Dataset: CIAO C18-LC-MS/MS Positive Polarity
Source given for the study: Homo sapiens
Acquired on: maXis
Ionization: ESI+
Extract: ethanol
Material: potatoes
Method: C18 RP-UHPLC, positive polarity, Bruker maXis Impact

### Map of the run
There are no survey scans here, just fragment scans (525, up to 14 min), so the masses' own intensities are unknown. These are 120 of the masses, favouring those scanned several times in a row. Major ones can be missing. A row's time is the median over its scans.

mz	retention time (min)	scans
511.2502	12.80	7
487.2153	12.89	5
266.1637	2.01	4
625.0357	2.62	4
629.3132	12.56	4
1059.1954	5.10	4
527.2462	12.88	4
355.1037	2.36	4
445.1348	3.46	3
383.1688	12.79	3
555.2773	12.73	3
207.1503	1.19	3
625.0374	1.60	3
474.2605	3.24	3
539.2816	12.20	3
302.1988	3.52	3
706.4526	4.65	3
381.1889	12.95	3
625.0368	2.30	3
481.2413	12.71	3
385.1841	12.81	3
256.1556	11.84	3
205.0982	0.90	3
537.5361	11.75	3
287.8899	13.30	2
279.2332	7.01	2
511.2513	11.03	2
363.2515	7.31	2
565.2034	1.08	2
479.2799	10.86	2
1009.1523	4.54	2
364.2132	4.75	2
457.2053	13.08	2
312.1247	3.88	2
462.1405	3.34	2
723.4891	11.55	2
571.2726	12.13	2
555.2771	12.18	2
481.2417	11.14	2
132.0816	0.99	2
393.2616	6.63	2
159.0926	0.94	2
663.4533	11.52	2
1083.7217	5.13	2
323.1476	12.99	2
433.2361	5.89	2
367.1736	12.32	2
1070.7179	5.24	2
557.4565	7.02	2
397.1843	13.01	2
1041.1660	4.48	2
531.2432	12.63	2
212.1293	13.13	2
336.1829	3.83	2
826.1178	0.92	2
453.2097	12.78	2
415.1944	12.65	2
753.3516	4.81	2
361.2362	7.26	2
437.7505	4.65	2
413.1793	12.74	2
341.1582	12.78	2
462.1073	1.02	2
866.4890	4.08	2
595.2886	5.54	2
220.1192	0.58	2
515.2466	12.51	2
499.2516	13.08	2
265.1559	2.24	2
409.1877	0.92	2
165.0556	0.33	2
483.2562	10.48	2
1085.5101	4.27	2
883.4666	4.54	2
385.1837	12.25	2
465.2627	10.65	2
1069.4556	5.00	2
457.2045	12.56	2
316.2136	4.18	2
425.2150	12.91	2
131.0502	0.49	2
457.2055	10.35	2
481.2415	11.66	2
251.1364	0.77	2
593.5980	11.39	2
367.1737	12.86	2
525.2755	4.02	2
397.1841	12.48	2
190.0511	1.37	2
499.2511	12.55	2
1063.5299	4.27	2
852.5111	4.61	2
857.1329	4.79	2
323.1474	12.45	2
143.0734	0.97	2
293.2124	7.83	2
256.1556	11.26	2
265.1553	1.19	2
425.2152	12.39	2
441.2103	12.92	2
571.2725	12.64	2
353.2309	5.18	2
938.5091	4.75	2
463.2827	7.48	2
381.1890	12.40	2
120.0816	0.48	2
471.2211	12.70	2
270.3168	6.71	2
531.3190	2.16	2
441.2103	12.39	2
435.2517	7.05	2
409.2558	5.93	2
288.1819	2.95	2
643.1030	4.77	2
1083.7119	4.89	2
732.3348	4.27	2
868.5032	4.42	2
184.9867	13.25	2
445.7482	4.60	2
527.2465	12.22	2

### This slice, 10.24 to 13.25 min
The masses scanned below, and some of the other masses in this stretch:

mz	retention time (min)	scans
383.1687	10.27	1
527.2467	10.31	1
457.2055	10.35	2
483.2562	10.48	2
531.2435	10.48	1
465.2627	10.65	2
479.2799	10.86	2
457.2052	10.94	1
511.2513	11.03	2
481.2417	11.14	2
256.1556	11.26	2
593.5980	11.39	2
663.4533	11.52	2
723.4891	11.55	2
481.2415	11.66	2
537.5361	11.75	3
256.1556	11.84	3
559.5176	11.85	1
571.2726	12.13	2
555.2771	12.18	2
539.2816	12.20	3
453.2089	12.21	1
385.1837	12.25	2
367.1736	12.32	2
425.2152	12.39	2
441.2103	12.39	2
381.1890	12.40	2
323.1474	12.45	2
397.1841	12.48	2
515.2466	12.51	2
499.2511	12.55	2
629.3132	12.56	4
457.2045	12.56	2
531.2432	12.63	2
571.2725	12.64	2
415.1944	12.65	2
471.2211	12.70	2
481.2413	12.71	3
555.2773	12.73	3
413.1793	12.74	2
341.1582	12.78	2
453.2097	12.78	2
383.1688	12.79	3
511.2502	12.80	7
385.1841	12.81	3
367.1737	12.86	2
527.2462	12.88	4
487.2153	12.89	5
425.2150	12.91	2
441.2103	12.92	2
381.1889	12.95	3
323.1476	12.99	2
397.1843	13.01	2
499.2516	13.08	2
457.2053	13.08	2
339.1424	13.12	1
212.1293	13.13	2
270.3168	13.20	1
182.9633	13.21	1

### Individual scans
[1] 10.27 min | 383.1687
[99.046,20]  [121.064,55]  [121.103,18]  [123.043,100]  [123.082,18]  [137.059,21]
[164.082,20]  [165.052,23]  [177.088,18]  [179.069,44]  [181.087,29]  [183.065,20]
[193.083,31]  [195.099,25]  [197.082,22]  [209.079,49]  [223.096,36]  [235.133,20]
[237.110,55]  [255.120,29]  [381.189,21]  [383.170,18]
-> Ion C17H28NaO8+, likely [M+Na]+ of C17H28O8; structure open. (p = 0.85).
Fragment ions:
383.170: precursor
235.133: C12H20NaO3+
223.096: C10H16NaO4+
209.079: C9H14NaO4+
197.082: C10H13O4+
183.065: C7H12NaO4+
181.087: C10H13O3+
179.069: C8H12NaO3+
137.059: C6H10NaO2+
123.082: C8H11O+
121.103: C9H13+
121.064: C6H10NaO+

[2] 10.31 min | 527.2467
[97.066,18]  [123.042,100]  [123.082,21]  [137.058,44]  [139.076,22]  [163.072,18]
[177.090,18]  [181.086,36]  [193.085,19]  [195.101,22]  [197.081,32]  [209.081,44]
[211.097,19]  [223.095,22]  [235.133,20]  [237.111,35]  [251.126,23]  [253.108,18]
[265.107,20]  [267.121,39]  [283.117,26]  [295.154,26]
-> Low-mass fragments fit 123.082 C8H11O+. Formula candidates: C24H40NaO11+ 0.15. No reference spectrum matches.

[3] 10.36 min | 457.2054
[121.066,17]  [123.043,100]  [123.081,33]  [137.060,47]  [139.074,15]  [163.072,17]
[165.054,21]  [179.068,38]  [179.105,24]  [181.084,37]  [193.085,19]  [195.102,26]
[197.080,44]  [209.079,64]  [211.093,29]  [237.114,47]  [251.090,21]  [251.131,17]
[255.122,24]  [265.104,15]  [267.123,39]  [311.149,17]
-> Precursor loses C6H10O4 to 311.149. Low-mass fragments fit 121.066 C8H9O+. Formula: undetermined. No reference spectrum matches.

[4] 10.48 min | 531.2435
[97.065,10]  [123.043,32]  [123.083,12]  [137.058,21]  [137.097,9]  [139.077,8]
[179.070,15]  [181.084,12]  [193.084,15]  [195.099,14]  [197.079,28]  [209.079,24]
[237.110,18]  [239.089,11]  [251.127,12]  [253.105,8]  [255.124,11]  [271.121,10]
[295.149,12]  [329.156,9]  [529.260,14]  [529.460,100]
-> Formula: undetermined. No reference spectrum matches.

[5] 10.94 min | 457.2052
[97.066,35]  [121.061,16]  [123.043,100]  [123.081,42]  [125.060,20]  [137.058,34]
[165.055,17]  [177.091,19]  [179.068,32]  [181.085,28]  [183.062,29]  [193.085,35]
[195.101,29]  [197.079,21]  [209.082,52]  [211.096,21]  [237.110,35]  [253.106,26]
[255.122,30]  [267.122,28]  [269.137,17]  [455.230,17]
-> Low-mass fragments fit 97.066 C6H9O+. Formula: undetermined. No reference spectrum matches.

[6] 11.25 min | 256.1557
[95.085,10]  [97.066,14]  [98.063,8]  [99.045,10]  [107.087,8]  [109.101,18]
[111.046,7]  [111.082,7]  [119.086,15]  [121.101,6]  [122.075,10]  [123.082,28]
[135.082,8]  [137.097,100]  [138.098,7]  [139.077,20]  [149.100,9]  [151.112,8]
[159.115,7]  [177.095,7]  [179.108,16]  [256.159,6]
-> The ion is C13H22NO4+. (p = 0.97).
Fragment ions:
179.108: C11H15O2+
151.112: C10H15O+
139.077: C8H11O2+
137.097: C9H13O+
135.082: C9H11O+
123.082: C8H11O+
121.101: C9H13+
119.086: C9H11+
111.082: C7H11O+
109.101: C8H13+
107.087: C8H11+
99.045: C5H7O2+
97.066: C6H9O+
95.085: C7H11+

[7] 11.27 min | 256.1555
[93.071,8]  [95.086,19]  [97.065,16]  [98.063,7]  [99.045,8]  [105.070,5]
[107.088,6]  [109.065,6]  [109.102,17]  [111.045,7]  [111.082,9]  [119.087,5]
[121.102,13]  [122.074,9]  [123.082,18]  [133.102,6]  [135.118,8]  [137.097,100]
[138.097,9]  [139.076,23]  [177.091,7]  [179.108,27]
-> The ion is C13H22NO4+. (p = 0.97).
Fragment ions:
179.108: C11H15O2+
139.076: C8H11O2+
137.097: C9H13O+
135.118: C10H15+
133.102: C10H13+
123.082: C8H11O+
121.102: C9H13+
119.087: C9H11+
111.082: C7H11O+
111.045: C6H7O2+
109.102: C8H13+
109.065: C7H9O+
105.070: C8H9+
99.045: C5H7O2+
97.065: C6H9O+
95.086: C7H11+
93.071: C7H9+

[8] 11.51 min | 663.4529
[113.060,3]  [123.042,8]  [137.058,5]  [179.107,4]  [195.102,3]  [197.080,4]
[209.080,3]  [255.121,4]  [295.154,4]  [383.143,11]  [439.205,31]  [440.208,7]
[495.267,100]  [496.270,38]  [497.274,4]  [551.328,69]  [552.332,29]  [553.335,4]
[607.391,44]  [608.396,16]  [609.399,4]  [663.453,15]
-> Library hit: Tris(2,4-di-tert-butylphenyl)phosphate; C42H63O4P; [M+H]+; CC(C)(C)c1ccc(OP(=O)(Oc2ccc(C(C)(C)C)cc2C(C)(C)C)Oc2ccc(C(C)(C)C)cc2C(C)(C)C)c(C(C)(C)C)c1.
Fragment ions:
663.453: precursor
495.267: C30H40O4P+
439.205: C26H32O4P+
383.143: C22H24O4P+

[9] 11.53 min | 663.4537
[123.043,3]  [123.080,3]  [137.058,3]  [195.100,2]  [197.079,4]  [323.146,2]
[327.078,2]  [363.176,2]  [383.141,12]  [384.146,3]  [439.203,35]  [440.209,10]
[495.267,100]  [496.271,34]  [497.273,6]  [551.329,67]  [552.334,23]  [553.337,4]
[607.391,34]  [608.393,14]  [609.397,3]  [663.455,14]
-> C42H63O4P, seen as [M+H]+. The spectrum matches Tris(2,4-di-tert-butylphenyl)phosphate, C(C)(C)(C)c1cc(C(C)(C)C)ccc1OP(=O)(Oc1ccc(C(C)(C)C)cc1C(C)(C)C)Oc1ccc(C(C)(C)C)cc1C(C)(C)C (MSI level 2).
Fragment ions:
663.455: precursor
495.267: C30H40O4P+

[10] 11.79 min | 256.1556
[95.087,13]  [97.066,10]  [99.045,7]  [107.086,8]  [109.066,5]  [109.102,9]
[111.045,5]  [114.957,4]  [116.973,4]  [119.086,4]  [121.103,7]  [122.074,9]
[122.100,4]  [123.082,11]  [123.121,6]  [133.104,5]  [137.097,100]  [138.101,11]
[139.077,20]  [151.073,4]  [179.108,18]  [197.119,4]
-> The ion is C13H22NO4+. (p = 0.97).
Fragment ions:
179.108: C11H15O2+
139.077: C8H11O2+
137.097: C9H13O+
123.082: C8H11O+
121.103: C9H13+
111.045: C6H7O2+
109.102: C8H13+
109.066: C7H9O+
107.086: C8H11+
99.045: C5H7O2+
97.066: C6H9O+
95.087: C7H11+

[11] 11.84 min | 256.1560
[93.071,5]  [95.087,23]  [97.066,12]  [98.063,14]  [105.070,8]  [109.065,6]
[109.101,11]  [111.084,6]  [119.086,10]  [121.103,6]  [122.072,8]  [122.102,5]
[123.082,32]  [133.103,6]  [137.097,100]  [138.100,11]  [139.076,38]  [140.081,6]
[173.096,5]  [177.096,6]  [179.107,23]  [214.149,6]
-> The ion is C13H22NO4+. (p = 0.97).
Fragment ions:
179.107: C11H15O2+
139.076: C8H11O2+
137.097: C9H13O+
123.082: C8H11O+
121.103: C9H13+
119.086: C9H11+
109.065: C7H9O+
105.070: C8H9+
97.066: C6H9O+
95.087: C7H11+
93.071: C7H9+

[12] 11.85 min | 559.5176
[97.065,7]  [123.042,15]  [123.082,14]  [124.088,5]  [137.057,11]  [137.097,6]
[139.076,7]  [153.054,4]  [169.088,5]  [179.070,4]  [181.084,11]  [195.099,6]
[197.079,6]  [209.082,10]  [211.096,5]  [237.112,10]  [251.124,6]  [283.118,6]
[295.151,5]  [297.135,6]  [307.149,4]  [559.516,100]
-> Low-mass fragments fit 137.097 C9H13O+, 123.082 C8H11O+. Formula: undetermined. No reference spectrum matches.

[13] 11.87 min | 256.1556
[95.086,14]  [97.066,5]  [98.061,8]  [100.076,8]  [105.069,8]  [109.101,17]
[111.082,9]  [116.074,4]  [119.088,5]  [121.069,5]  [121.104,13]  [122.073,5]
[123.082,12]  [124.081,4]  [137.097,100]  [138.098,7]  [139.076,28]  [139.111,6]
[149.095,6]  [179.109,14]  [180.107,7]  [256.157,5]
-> The ion is C13H22NO4+. (p = 0.97).
Fragment ions:
256.157: precursor
139.076: C8H11O2+
137.097: C9H13O+
111.082: C7H11O+
109.101: C8H13+
100.076: C5H10NO+
98.061: C5H8NO+
97.066: C6H9O+
95.086: C7H11+

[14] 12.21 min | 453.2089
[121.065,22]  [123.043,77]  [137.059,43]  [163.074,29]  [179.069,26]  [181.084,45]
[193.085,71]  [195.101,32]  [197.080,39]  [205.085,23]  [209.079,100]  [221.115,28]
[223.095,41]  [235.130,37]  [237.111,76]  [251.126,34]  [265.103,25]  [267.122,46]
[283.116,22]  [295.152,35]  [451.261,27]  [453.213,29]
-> Ion C21H34NaO9+, likely [M+Na]+ of C21H34O9; structure open. (p = 0.75).
Fragment ions:
453.213: precursor
283.116: C12H20NaO6+
267.122: C12H20NaO5+
251.126: C12H20NaO4+
237.111: C11H18NaO4+
223.095: C10H16NaO4+
221.115: C11H18NaO3+
209.079: C9H14NaO4+
205.085: C10H14NaO3+
197.080: C8H14NaO4+
195.101: C9H16NaO3+
193.085: C9H14NaO3+
181.084: C8H14NaO3+
179.069: C8H12NaO3+
163.074: C8H12NaO2+
137.059: C6H10NaO2+
121.065: C8H9O+

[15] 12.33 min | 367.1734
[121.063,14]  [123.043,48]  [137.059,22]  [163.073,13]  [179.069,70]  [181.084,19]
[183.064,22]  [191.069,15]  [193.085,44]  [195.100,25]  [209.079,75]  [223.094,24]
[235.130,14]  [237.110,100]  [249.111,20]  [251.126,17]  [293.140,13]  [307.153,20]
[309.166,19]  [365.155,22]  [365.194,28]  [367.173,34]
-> Best ion formula, uncertain: C17H28NaO7+. The call may need more than this one scan. (p = 0.63).
Fragment ions:
367.173: precursor
307.153: C15H24NaO5+
251.126: C12H20NaO4+
249.111: C12H18NaO4+
237.110: C11H18NaO4+
209.079: C9H14NaO4+
195.100: C9H16NaO3+
193.085: C9H14NaO3+
191.069: C9H12NaO3+
183.064: C7H12NaO4+
181.084: C8H14NaO3+
179.069: C8H12NaO3+
137.059: C6H10NaO2+
121.063: C6H10NaO+

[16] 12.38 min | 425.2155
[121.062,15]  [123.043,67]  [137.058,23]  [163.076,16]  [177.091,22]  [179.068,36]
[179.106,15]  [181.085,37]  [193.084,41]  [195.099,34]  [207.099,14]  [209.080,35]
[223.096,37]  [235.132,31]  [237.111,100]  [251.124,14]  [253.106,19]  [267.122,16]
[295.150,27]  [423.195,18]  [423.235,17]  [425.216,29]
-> Ion C20H34NaO8+, likely [M+Na]+ of C20H34O8; structure open. (p = 0.91).
Fragment ions:
425.216: precursor
267.122: C12H20NaO5+
253.106: C11H18NaO5+
237.111: C11H18NaO4+
235.132: C12H20NaO3+
223.096: C10H16NaO4+
209.080: C9H14NaO4+
193.084: C9H14NaO3+
181.085: C8H14NaO3+
179.106: C9H16NaO2+
179.068: C8H12NaO3+
163.076: C10H11O2+
137.058: C6H10NaO2+
121.062: C6H10NaO+

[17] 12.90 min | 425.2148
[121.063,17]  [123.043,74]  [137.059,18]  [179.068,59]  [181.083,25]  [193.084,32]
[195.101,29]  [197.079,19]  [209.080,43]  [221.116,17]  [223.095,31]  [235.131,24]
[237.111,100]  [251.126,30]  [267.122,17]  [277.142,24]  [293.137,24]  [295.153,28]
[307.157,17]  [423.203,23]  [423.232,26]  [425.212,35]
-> Ion C20H34NaO8+, likely [M+Na]+ of C20H34O8; structure open. (p = 0.90).
Fragment ions:
307.157: C17H23O5+
295.153: C14H24NaO5+
293.137: C14H22NaO5+
277.142: C14H22NaO4+
267.122: C12H20NaO5+
251.126: C12H20NaO4+
237.111: C11H18NaO4+
223.095: C10H16NaO4+
221.116: C11H18NaO3+
209.080: C9H14NaO4+
197.079: C8H14NaO4+
195.101: C9H16NaO3+
137.059: C6H10NaO2+
121.063: C6H10NaO+

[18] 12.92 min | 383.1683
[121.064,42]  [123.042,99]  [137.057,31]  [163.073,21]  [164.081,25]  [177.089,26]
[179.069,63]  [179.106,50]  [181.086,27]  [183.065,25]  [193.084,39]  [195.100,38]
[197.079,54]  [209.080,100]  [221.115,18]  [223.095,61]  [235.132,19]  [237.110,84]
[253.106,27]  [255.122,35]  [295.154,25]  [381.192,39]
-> Ion C17H28NaO8+, likely [M+Na]+ of C17H28O8; structure open. (p = 0.89).
Fragment ions:
295.154: C14H24NaO5+
255.122: C11H20NaO5+
253.106: C11H18NaO5+
237.110: C11H18NaO4+
235.132: C12H20NaO3+
223.095: C10H16NaO4+
209.080: C9H14NaO4+
197.079: C8H14NaO4+
195.100: C9H16NaO3+
193.084: C9H14NaO3+
183.065: C7H12NaO4+
179.106: C9H16NaO2+
179.069: C8H12NaO3+
177.089: C9H14NaO2+
121.064: C6H10NaO+

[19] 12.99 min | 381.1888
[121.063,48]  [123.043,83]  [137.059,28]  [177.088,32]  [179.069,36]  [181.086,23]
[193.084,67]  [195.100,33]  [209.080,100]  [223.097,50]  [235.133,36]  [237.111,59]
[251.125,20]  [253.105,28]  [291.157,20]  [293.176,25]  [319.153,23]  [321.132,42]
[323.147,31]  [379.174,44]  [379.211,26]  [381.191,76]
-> Ion C18H30NaO7+, likely [M+Na]+ of C18H30O7; structure open. (p = 0.91).
Fragment ions:
381.191: precursor
321.132: C15H22NaO6+
319.153: C16H24NaO5+
253.105: C11H18NaO5+
237.111: C11H18NaO4+
235.133: C12H20NaO3+
223.097: C10H16NaO4+
209.080: C9H14NaO4+
195.100: C9H16NaO3+
193.084: C9H14NaO3+
181.086: C8H14NaO3+
179.069: C8H12NaO3+
137.059: C6H10NaO2+
121.063: C6H10NaO+

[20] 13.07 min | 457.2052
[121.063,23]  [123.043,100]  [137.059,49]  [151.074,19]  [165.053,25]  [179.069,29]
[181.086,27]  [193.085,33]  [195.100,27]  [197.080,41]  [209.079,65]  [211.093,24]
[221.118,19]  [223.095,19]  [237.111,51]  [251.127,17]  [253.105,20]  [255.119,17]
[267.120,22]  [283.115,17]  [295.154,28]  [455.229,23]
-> Ion C20H34NaO10+, likely [M+Na]+ of C20H34O10; structure open. (p = 0.84).
Fragment ions:
295.154: C14H24NaO5+
253.105: C11H18NaO5+
251.127: C12H20NaO4+
237.111: C11H18NaO4+
223.095: C10H16NaO4+
221.118: C13H17O3+
209.079: C9H14NaO4+
197.080: C8H14NaO4+
195.100: C9H16NaO3+
193.085: C9H14NaO3+
181.086: C10H13O3+
179.069: C8H12NaO3+
165.053: C7H10NaO3+
151.074: C7H12NaO2+
137.059: C6H10NaO2+
121.063: C6H10NaO+

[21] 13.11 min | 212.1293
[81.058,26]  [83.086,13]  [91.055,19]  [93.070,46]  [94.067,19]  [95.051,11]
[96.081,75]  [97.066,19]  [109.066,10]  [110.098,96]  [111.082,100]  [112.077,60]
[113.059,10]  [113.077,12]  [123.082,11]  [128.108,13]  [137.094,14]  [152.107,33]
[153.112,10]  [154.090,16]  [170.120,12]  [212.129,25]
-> The ion is C11H18NO3+. (p = 0.99).
Fragment ions:
212.129: precursor
152.107: C9H14NO+
128.108: C7H14NO+
123.082: C8H11O+
112.077: C6H10NO+
111.082: C7H11O+
110.098: C7H12N+
109.066: C7H9O+
97.066: C6H9O+
96.081: C6H10N+
95.051: C6H7O+
93.070: C7H9+
91.055: C7H7+
83.086: C6H11+

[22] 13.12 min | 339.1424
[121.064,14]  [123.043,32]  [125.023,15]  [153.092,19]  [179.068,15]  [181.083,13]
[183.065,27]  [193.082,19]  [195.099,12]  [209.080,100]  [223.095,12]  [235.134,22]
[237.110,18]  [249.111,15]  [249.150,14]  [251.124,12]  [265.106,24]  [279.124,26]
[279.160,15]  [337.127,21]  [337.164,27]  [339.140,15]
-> Best ion formula, uncertain: C15H24NaO7+. The call may need more than this one scan. (p = 0.61).
Fragment ions:
339.140: precursor
265.106: C12H18NaO5+
249.111: C12H18NaO4+
235.134: C14H19O3+
223.095: C10H16NaO4+
209.080: C9H14NaO4+
183.065: C7H12NaO4+
179.068: C8H12NaO3+
153.092: C9H13O2+
125.023: C4H6NaO3+
121.064: C6H10NaO+

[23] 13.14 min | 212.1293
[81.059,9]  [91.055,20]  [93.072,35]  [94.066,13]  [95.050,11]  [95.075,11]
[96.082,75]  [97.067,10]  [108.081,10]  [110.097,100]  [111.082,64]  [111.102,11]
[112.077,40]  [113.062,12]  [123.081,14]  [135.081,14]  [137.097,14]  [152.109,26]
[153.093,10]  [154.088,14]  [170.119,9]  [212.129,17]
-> The ion is C11H18NO3+. (p = 0.99).
Fragment ions:
212.129: precursor
170.119: C9H16NO2+
154.088: C8H12NO2+
153.093: C9H13O2+
152.109: C9H14NO+
137.097: C9H13O+
135.081: C9H11O+
123.081: C8H11O+
112.077: C6H10NO+
111.082: C7H11O+
110.097: C7H12N+
108.081: C7H10N+
96.082: C6H10N+
95.050: C6H7O+
94.066: C6H8N+
91.055: C7H7+

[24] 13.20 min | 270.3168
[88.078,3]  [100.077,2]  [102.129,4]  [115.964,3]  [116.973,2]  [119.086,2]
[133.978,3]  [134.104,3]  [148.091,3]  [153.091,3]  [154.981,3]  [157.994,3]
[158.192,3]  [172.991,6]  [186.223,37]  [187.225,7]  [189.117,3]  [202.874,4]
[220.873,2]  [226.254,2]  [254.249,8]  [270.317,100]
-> The ion is C18H40N+. (p = 0.99).
Fragment ions:
270.317: precursor
226.254: C15H32N+
186.223: C12H28N+
158.192: C10H24N+
102.129: C6H16N+

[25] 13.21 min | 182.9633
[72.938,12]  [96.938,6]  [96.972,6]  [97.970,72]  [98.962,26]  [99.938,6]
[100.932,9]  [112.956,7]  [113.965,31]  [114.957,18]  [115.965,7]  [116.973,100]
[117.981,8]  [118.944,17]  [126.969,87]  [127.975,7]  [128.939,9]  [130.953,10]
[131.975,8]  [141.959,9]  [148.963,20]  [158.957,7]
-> Likely inorganic or metal-containing ion. (p = 0.80)

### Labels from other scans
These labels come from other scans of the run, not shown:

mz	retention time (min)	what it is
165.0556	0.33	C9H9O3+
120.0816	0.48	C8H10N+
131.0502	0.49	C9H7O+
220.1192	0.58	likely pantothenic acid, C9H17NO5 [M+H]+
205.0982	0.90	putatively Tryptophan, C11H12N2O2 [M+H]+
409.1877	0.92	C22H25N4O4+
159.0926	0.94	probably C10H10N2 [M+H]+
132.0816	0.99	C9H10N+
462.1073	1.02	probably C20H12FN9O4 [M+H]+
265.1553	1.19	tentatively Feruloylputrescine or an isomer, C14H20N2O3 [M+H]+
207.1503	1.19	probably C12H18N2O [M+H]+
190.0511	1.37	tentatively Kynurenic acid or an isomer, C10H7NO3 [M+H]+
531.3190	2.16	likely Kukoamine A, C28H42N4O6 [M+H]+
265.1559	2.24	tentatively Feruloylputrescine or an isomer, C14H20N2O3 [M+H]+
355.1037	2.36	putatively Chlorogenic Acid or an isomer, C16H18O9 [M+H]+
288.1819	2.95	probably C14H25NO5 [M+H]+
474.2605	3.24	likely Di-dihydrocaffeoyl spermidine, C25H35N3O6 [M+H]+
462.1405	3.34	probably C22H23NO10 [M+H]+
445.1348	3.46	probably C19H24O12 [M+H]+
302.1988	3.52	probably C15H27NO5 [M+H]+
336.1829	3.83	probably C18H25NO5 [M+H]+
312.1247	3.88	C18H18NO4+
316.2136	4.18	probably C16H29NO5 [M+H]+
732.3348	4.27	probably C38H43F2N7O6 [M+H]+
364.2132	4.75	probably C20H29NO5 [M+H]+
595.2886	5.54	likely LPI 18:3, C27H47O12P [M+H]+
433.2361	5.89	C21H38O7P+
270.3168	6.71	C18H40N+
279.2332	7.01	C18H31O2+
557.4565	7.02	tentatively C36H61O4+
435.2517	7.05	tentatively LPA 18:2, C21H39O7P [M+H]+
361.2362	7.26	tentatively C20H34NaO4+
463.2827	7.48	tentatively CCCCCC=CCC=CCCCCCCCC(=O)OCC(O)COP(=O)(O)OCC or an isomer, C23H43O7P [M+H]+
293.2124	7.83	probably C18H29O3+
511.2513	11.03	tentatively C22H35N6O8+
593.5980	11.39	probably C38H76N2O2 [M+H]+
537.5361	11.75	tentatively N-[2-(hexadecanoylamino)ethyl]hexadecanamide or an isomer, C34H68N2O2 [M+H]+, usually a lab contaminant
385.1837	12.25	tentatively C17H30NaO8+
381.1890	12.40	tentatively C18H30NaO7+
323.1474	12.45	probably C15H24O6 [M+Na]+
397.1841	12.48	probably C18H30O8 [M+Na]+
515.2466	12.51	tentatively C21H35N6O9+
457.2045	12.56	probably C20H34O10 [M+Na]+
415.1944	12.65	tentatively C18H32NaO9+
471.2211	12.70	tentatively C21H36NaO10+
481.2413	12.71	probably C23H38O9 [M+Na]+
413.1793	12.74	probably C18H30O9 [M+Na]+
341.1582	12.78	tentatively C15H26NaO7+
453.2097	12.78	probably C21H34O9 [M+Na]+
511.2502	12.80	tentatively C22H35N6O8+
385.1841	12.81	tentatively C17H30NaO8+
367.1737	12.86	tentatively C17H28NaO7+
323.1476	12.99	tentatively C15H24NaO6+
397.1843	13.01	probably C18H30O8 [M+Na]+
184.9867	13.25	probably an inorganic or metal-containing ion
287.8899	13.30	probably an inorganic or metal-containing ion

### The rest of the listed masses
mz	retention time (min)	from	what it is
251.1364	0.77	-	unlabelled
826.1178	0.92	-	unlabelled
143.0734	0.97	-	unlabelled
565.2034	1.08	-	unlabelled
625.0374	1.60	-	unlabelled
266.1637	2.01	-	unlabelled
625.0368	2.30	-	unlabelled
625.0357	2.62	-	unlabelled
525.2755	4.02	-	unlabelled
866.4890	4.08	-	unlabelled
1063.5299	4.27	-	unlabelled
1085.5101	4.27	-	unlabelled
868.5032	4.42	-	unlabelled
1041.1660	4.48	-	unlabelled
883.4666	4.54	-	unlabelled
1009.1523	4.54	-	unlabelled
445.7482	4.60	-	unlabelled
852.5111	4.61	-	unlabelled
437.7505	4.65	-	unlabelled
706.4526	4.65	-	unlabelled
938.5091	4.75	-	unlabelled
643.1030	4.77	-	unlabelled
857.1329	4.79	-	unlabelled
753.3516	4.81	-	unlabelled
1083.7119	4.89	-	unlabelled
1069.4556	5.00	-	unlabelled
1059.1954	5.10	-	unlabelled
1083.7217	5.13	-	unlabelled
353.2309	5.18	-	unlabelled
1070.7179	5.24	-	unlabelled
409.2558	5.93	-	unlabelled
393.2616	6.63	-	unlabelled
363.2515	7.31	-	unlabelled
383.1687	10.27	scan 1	probably C17H28O8 [M+Na]+
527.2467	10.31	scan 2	unlabelled
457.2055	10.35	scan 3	unlabelled
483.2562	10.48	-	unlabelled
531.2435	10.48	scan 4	unlabelled
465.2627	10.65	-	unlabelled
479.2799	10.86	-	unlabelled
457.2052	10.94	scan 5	unlabelled
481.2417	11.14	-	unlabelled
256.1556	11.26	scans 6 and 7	C13H22NO4+
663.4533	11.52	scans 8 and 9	putatively Tris(2,4-di-tert-butylphenyl)phosphate, C42H63O4P [M+H]+, usually a lab contaminant
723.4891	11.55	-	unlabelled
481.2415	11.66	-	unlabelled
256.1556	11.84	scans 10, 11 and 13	C13H22NO4+
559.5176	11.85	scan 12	unlabelled
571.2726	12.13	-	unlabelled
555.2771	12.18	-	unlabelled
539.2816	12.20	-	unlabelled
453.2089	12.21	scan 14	probably C21H34O9 [M+Na]+
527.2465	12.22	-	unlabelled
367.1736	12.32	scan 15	tentatively C17H28NaO7+
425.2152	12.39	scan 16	probably C20H34O8 [M+Na]+
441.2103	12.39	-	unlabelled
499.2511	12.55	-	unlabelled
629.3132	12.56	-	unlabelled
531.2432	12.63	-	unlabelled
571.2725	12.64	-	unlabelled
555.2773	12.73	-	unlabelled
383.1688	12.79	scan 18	probably C17H28O8 [M+Na]+
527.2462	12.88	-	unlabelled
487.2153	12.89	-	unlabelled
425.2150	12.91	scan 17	probably C20H34O8 [M+Na]+
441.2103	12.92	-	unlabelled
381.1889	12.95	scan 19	probably C18H30O7 [M+Na]+
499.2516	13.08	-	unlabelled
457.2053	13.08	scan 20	probably C20H34O10 [M+Na]+
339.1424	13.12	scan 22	tentatively C15H24NaO7+
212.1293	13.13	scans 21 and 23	C11H18NO3+
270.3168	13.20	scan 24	C18H40N+
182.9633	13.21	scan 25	probably an inorganic or metal-containing ion